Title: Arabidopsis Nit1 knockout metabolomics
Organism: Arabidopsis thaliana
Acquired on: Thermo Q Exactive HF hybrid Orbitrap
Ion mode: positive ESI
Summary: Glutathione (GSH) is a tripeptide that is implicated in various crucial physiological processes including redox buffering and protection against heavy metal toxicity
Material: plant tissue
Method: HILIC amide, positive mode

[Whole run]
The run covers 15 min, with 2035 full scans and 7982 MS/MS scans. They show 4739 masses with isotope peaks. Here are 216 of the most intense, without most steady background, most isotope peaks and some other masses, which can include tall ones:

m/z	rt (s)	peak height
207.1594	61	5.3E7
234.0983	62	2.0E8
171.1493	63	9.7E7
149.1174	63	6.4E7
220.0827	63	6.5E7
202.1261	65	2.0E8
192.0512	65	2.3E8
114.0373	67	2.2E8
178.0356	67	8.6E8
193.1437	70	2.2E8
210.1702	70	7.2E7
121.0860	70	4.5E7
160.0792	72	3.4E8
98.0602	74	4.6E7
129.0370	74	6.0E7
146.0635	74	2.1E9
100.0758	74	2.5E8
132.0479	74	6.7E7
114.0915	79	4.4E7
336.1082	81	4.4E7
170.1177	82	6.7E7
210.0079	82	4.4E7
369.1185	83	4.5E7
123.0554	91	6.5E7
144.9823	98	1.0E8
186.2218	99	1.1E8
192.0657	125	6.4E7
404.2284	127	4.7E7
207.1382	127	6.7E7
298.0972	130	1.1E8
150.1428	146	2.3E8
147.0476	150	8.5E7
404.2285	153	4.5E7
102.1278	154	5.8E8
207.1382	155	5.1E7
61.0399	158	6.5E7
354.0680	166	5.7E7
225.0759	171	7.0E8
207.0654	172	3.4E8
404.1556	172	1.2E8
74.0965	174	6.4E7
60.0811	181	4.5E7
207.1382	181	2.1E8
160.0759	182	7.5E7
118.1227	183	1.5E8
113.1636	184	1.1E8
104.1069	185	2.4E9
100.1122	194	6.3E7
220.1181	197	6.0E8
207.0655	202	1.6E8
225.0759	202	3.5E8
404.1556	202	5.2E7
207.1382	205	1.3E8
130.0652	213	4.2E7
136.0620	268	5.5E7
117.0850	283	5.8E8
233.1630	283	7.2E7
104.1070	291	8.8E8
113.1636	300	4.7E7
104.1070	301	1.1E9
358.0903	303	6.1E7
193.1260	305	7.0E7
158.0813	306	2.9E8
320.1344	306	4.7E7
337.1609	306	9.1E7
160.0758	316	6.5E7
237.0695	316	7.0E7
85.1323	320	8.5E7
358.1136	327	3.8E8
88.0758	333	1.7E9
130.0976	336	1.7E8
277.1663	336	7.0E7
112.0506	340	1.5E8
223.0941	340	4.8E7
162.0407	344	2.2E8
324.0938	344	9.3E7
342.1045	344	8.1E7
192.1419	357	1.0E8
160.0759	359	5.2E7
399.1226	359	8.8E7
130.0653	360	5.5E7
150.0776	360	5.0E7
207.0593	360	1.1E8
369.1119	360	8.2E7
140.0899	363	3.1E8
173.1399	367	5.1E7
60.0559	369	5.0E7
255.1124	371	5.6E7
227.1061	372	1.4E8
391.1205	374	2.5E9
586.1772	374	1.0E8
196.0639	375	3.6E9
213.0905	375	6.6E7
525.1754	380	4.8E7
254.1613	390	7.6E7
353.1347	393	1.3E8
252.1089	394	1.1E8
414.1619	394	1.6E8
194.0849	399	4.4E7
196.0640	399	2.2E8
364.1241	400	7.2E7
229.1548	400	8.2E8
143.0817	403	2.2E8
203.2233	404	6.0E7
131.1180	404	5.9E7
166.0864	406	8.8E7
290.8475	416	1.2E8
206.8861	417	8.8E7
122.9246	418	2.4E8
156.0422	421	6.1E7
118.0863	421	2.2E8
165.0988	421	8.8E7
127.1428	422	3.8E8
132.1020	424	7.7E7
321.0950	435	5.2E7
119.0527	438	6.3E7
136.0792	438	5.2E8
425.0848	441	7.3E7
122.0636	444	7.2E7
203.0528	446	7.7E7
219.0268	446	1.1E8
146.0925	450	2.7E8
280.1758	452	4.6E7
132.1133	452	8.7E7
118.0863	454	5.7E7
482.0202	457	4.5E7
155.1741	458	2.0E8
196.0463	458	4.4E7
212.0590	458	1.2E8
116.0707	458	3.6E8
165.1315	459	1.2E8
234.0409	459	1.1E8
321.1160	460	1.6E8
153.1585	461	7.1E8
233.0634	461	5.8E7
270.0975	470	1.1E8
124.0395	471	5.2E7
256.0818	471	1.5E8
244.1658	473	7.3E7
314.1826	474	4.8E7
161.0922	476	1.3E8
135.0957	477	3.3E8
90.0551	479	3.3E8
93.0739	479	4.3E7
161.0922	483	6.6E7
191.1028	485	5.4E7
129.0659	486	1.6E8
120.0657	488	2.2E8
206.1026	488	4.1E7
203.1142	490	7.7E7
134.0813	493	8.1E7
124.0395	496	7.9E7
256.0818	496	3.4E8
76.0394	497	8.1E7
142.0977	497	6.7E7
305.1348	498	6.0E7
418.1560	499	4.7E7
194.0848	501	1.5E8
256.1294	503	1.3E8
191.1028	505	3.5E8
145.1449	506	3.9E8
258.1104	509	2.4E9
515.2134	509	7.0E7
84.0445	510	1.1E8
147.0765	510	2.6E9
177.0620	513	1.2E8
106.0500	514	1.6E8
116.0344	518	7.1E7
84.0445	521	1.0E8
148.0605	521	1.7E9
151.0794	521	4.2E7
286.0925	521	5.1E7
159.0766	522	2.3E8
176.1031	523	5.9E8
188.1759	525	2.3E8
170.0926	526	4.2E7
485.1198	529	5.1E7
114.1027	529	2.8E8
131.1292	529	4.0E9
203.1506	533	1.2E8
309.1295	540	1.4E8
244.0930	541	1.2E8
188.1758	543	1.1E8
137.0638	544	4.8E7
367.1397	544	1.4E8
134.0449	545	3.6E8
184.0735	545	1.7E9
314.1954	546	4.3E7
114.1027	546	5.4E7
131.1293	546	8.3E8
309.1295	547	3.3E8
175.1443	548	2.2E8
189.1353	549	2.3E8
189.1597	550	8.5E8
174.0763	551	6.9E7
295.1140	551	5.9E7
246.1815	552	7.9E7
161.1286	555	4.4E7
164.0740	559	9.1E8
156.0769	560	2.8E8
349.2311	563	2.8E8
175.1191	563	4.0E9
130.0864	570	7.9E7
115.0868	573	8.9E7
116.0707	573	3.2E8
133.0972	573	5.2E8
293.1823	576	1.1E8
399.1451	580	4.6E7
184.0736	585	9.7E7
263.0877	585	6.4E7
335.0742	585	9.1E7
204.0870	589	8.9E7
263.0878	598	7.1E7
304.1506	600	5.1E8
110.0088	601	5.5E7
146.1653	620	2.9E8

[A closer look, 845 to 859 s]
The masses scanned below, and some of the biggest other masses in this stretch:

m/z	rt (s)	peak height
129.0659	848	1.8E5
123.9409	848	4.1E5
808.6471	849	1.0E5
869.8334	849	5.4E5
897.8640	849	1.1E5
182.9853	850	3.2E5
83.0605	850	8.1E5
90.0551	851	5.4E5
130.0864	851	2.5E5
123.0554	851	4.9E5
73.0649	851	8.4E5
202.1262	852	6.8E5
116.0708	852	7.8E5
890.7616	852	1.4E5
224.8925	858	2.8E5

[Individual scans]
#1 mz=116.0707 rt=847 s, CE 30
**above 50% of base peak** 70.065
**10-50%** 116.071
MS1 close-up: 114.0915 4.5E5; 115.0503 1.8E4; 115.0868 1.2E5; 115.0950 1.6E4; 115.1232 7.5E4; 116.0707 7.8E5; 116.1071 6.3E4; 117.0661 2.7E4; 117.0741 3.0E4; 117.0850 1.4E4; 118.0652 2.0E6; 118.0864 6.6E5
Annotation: Likely Proline, O=C(O)C1CCCN1 (C5H9NO2, [M+H]+). Class: Carboxylic acids and derivatives. A better scan would help confirm this.
Peak assignments:
- m/z 70.065 C4H8N+ pyrrolinium (proline/pyrrolidine immonium)
- m/z 116.071 C5H10NO2+ precursor
Ranked candidates for C5H9NO2 [M+H]+:
- Proline, O=C(O)C1CCCN1 (84%)
- something else (16%)

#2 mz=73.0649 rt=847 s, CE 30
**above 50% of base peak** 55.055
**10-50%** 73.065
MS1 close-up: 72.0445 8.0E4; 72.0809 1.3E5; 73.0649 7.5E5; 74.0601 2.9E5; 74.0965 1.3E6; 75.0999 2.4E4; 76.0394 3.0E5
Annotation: Ion formula C4H9O+; adduct and structure open.
Peak assignments:
- m/z 55.055 C4H7+
- m/z 73.065 C4H9O+ precursor
Ranked candidates for C4H8O [M+H]+:
- 2-methylpropanal, CC(C)C=O (14%)
- Butanone, CCC(C)=O (8%)
- Butanal, CCCC=O (4%)
- something else (74%)

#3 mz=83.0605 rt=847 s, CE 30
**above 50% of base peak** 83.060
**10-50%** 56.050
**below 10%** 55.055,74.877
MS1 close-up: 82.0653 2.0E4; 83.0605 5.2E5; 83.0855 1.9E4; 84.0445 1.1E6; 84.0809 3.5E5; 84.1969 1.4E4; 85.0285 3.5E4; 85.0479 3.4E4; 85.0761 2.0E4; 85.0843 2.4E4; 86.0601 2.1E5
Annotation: C4H7N2+; most likely C4H6N2 as [M+H]+. No structure assigned.
Peak assignments:
- m/z 56.050 C3H6N+
- m/z 83.060 C4H7N2+ precursor
Ranked candidates for C4H6N2 [M+H]+:
- Fomepizole, Cc1cn[nH]c1 (18%)
- 1-Methylimidazole, Cn1ccnc1 (4%)
- 4-methylimidazole, Cc1cnc[nH]1 (4%)
- something else (74%)

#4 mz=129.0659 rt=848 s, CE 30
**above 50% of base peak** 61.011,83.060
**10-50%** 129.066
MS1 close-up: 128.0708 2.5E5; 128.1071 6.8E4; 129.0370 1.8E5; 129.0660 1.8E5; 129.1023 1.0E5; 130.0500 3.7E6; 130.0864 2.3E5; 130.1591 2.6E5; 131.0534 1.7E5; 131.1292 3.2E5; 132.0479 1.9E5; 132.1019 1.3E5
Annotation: C5H9N2O2+; most likely C5H8N2O2 as [M+H]+. No structure assigned. The spectrum may be mixed.

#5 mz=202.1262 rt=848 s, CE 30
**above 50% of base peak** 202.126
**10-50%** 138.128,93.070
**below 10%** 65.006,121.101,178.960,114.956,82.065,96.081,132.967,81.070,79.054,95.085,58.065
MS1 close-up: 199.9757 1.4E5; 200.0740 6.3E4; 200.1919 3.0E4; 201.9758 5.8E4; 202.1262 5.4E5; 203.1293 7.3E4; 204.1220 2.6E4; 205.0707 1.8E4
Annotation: Likely 9-methanesulfinylnonanenitrile, C[S+]([O-])CCCCCCCCC#N (C10H19NOS, [M+H]+).
Peak assignments:
- m/z 58.065 C3H8N+
- m/z 65.006 CH5OS+
- m/z 79.054 C6H7+
- m/z 81.070 C6H9+
- m/z 82.065 C5H8N+ (piece *CCCCC#N)
- m/z 93.070 C7H9+
- m/z 95.085 C7H11+
- m/z 96.081 C6H10N+ (piece *CCCCCC#N)
- m/z 121.101 C9H13+
- m/z 138.128 C9H16N+ (piece *CCCCCCCCC#N)
- m/z 202.126 C10H20NOS+ precursor
Ranked candidates for C10H19NOS [M+H]+:
- 9-methanesulfinylnonanenitrile, C[S+]([O-])CCCCCCCCC#N (78%)
- something else (22%)

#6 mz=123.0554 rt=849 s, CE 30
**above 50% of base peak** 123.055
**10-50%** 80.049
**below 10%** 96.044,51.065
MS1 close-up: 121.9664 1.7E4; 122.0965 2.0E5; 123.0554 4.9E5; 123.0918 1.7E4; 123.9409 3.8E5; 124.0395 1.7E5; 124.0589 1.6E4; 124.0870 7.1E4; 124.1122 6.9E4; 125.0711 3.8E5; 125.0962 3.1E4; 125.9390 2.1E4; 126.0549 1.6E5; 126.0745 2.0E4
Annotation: [M+H]+ of C6H6N2O; best candidate, uncertain: Nicotinamide, NC(=O)c1cccnc1.
Peak assignments:
- m/z 80.049 C5H6N+
- m/z 96.044 C5H6NO+
- m/z 123.055 C6H7N2O+ precursor
Ranked candidates for C6H6N2O [M+H]+:
- Nicotinamide, NC(=O)c1cccnc1 (60%)
- Isonicotinamide, NC(=O)c1ccncc1 (12%)
- something else (28%)

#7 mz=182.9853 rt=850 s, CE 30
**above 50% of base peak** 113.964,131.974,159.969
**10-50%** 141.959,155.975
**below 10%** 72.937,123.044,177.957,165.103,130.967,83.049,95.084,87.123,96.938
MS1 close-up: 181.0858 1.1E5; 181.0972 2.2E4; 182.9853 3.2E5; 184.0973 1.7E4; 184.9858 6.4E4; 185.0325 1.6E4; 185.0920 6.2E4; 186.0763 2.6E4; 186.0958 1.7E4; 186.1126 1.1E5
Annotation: Likely inorganic or metal-containing ion.

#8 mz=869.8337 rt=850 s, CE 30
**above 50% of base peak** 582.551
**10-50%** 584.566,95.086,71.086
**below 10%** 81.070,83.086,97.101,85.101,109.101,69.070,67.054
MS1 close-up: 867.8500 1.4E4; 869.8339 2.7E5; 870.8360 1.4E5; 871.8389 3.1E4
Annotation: Low-mass fragments fit 109.101 C8H13+, 97.101 C7H13+, 95.086 C7H11+, 85.101 C6H13+, 83.086 C6H11+, 81.070 C6H9+, 71.086 C5H11+, 69.070 C5H9+, 67.054 C5H7+.

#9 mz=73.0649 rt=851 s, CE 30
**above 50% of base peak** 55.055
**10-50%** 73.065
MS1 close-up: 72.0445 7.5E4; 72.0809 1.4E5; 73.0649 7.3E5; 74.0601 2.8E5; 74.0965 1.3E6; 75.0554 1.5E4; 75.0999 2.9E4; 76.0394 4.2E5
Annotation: Ion formula C4H9O+; adduct and structure open.
Peak assignments:
- m/z 55.055 C4H7+
- m/z 73.065 C4H9O+ precursor
Ranked candidates for C4H8O [M+H]+:
- Butanone, CCC(C)=O (14%)
- 2-methylpropanal, CC(C)C=O (13%)
- Butanal, CCCC=O (3%)
- something else (70%)

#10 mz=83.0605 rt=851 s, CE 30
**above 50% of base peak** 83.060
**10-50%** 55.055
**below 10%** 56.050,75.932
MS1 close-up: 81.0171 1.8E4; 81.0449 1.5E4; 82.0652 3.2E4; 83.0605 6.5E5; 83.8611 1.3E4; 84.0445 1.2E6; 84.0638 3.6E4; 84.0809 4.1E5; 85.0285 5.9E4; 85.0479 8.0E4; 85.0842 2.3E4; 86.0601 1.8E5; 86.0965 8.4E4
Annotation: C4H7N2+; most likely C4H6N2 as [M+H]+. No structure assigned.

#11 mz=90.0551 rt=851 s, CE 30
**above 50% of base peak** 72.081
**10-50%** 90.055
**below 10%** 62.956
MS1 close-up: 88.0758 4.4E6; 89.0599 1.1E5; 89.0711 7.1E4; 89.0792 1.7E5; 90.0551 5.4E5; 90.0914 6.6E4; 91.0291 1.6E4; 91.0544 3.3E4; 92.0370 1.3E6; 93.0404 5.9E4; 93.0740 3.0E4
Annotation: Ion formula C3H8NO2+; adduct and structure open. A better scan would help confirm this. Much of the strong signal is not assigned to this ion.

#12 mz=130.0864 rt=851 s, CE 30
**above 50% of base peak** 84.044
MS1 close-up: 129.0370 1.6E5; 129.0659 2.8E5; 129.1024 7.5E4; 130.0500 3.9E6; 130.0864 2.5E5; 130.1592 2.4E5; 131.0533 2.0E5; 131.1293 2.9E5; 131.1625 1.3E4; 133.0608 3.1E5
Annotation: [M+H]+ of C6H11NO2; best candidate, uncertain: Pipecolic acid, O=C(O)C1CCCCN1. The spectrum may be mixed.
Peak assignments:
- m/z 84.044 C4H6NO+
Ranked candidates for C6H11NO2 [M+H]+:
- Pipecolic acid, O=C(O)C1CCCCN1 (65%)
- something else (35%)

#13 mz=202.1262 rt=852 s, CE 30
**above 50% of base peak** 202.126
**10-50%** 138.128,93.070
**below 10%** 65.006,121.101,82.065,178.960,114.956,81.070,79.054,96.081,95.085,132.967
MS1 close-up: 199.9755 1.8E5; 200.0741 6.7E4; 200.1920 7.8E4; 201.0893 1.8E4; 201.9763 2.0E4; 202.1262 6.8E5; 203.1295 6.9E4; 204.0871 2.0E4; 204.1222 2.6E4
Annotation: Likely 9-methanesulfinylnonanenitrile, C[S+]([O-])CCCCCCCCC#N (C10H19NOS, [M+H]+).
Peak assignments:
- m/z 65.006 CH5OS+
- m/z 79.054 C6H7+
- m/z 81.070 C6H9+
- m/z 82.065 C5H8N+ (piece *CCCCC#N)
- m/z 93.070 C7H9+
- m/z 95.085 C7H11+
- m/z 96.081 C6H10N+ (piece *CCCCCC#N)
- m/z 121.101 C9H13+
- m/z 138.128 C9H16N+ (piece *CCCCCCCCC#N)
- m/z 202.126 C10H20NOS+ precursor
Ranked candidates for C10H19NOS [M+H]+:
- 9-methanesulfinylnonanenitrile, C[S+]([O-])CCCCCCCCC#N (78%)
- something else (22%)

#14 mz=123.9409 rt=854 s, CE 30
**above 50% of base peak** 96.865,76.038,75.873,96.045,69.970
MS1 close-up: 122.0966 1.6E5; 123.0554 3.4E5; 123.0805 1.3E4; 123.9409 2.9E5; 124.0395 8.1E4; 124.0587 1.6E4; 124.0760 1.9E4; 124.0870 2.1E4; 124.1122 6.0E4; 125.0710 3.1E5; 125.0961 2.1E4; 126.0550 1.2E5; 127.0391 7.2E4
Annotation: Likely inorganic or metal-containing ion.

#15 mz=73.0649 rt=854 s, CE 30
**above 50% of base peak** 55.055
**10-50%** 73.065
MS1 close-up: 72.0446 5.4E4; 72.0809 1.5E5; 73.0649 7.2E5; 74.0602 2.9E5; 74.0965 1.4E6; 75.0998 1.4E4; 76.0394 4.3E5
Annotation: C4H9O+; most likely C4H8O as [M+H]+. No structure assigned.
Peak assignments:
- m/z 55.055 C4H7+
- m/z 73.065 C4H9O+ precursor
Ranked candidates for C4H8O [M+H]+:
- Butanone, CCC(C)=O (47%)
- 2-methylpropanal, CC(C)C=O (11%)
- something else (42%)

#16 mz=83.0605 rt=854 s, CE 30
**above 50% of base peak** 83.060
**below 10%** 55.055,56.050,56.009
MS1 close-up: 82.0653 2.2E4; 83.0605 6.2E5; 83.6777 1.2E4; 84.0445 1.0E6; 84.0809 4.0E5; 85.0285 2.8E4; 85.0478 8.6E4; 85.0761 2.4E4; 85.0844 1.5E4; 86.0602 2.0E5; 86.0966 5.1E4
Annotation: C4H7N2+; most likely C4H6N2 as [M+H]+. No structure assigned.

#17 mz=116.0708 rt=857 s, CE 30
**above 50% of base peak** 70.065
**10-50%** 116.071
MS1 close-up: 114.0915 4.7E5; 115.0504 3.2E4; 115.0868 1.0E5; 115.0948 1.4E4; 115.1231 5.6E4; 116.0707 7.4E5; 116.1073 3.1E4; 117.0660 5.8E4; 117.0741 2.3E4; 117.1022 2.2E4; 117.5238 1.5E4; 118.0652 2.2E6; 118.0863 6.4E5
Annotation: C5H10NO2+; most likely C5H9NO2 as [M+H]+. No structure assigned. A better scan would help confirm this.
Peak assignments:
- m/z 70.065 C4H8N+
- m/z 116.071 C5H10NO2+ precursor
Ranked candidates for C5H9NO2 [M+H]+:
- Proline, O=C(O)C1CCCN1 (32%)
- something else (68%)

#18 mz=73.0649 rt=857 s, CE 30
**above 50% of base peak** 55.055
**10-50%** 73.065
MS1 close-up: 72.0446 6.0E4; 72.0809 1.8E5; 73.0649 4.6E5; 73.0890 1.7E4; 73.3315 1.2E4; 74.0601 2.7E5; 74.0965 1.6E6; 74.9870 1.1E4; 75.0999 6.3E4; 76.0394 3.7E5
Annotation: C4H9O+; most likely C4H8O as [M+H]+. No structure assigned.
Peak assignments:
- m/z 55.055 C4H7+
- m/z 73.065 C4H9O+ precursor
Ranked candidates for C4H8O [M+H]+:
- Butanal, CCCC=O (18%)
- 2-methylpropanal, CC(C)C=O (9%)
- Butanone, CCC(C)=O (7%)
- Cyclobutanol, OC1CCC1 (5%)
- Tetrahydrofuran, C1CCOC1 (3%)
- something else (58%)

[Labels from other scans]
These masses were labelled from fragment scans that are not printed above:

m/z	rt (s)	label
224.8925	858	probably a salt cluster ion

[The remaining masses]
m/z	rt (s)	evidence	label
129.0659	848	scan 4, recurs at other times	probably C5H8N2O2 [M+H]+ (the spectrum may be mixed) (perhaps background, or a peak's tail)
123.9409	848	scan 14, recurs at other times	probably an inorganic or metal-containing ion (perhaps background, or a peak's tail)
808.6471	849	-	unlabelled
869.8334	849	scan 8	unlabelled
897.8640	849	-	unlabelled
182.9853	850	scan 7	probably an inorganic or metal-containing ion
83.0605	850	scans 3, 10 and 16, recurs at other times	probably C4H6N2 [M+H]+ (perhaps background, or a peak's tail)
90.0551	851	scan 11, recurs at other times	probably C3H8NO2+ (the spectrum may be mixed) (perhaps background, or a peak's tail)
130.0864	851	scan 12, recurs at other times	tentatively Pipecolic acid, C6H11NO2 [M+H]+ (the spectrum may be mixed) (perhaps background, or a peak's tail)
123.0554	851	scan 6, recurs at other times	tentatively Nicotinamide, C6H6N2O [M+H]+ (perhaps background, or a peak's tail)
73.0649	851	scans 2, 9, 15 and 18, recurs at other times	probably C4H8O [M+H]+ (perhaps background, or a peak's tail)
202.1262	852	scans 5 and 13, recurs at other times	likely 9-methanesulfinylnonanenitrile, C10H19NOS [M+H]+ (perhaps background, or a peak's tail)
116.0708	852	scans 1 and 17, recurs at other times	likely Proline, C5H9NO2 [M+H]+ (perhaps background, or a peak's tail)
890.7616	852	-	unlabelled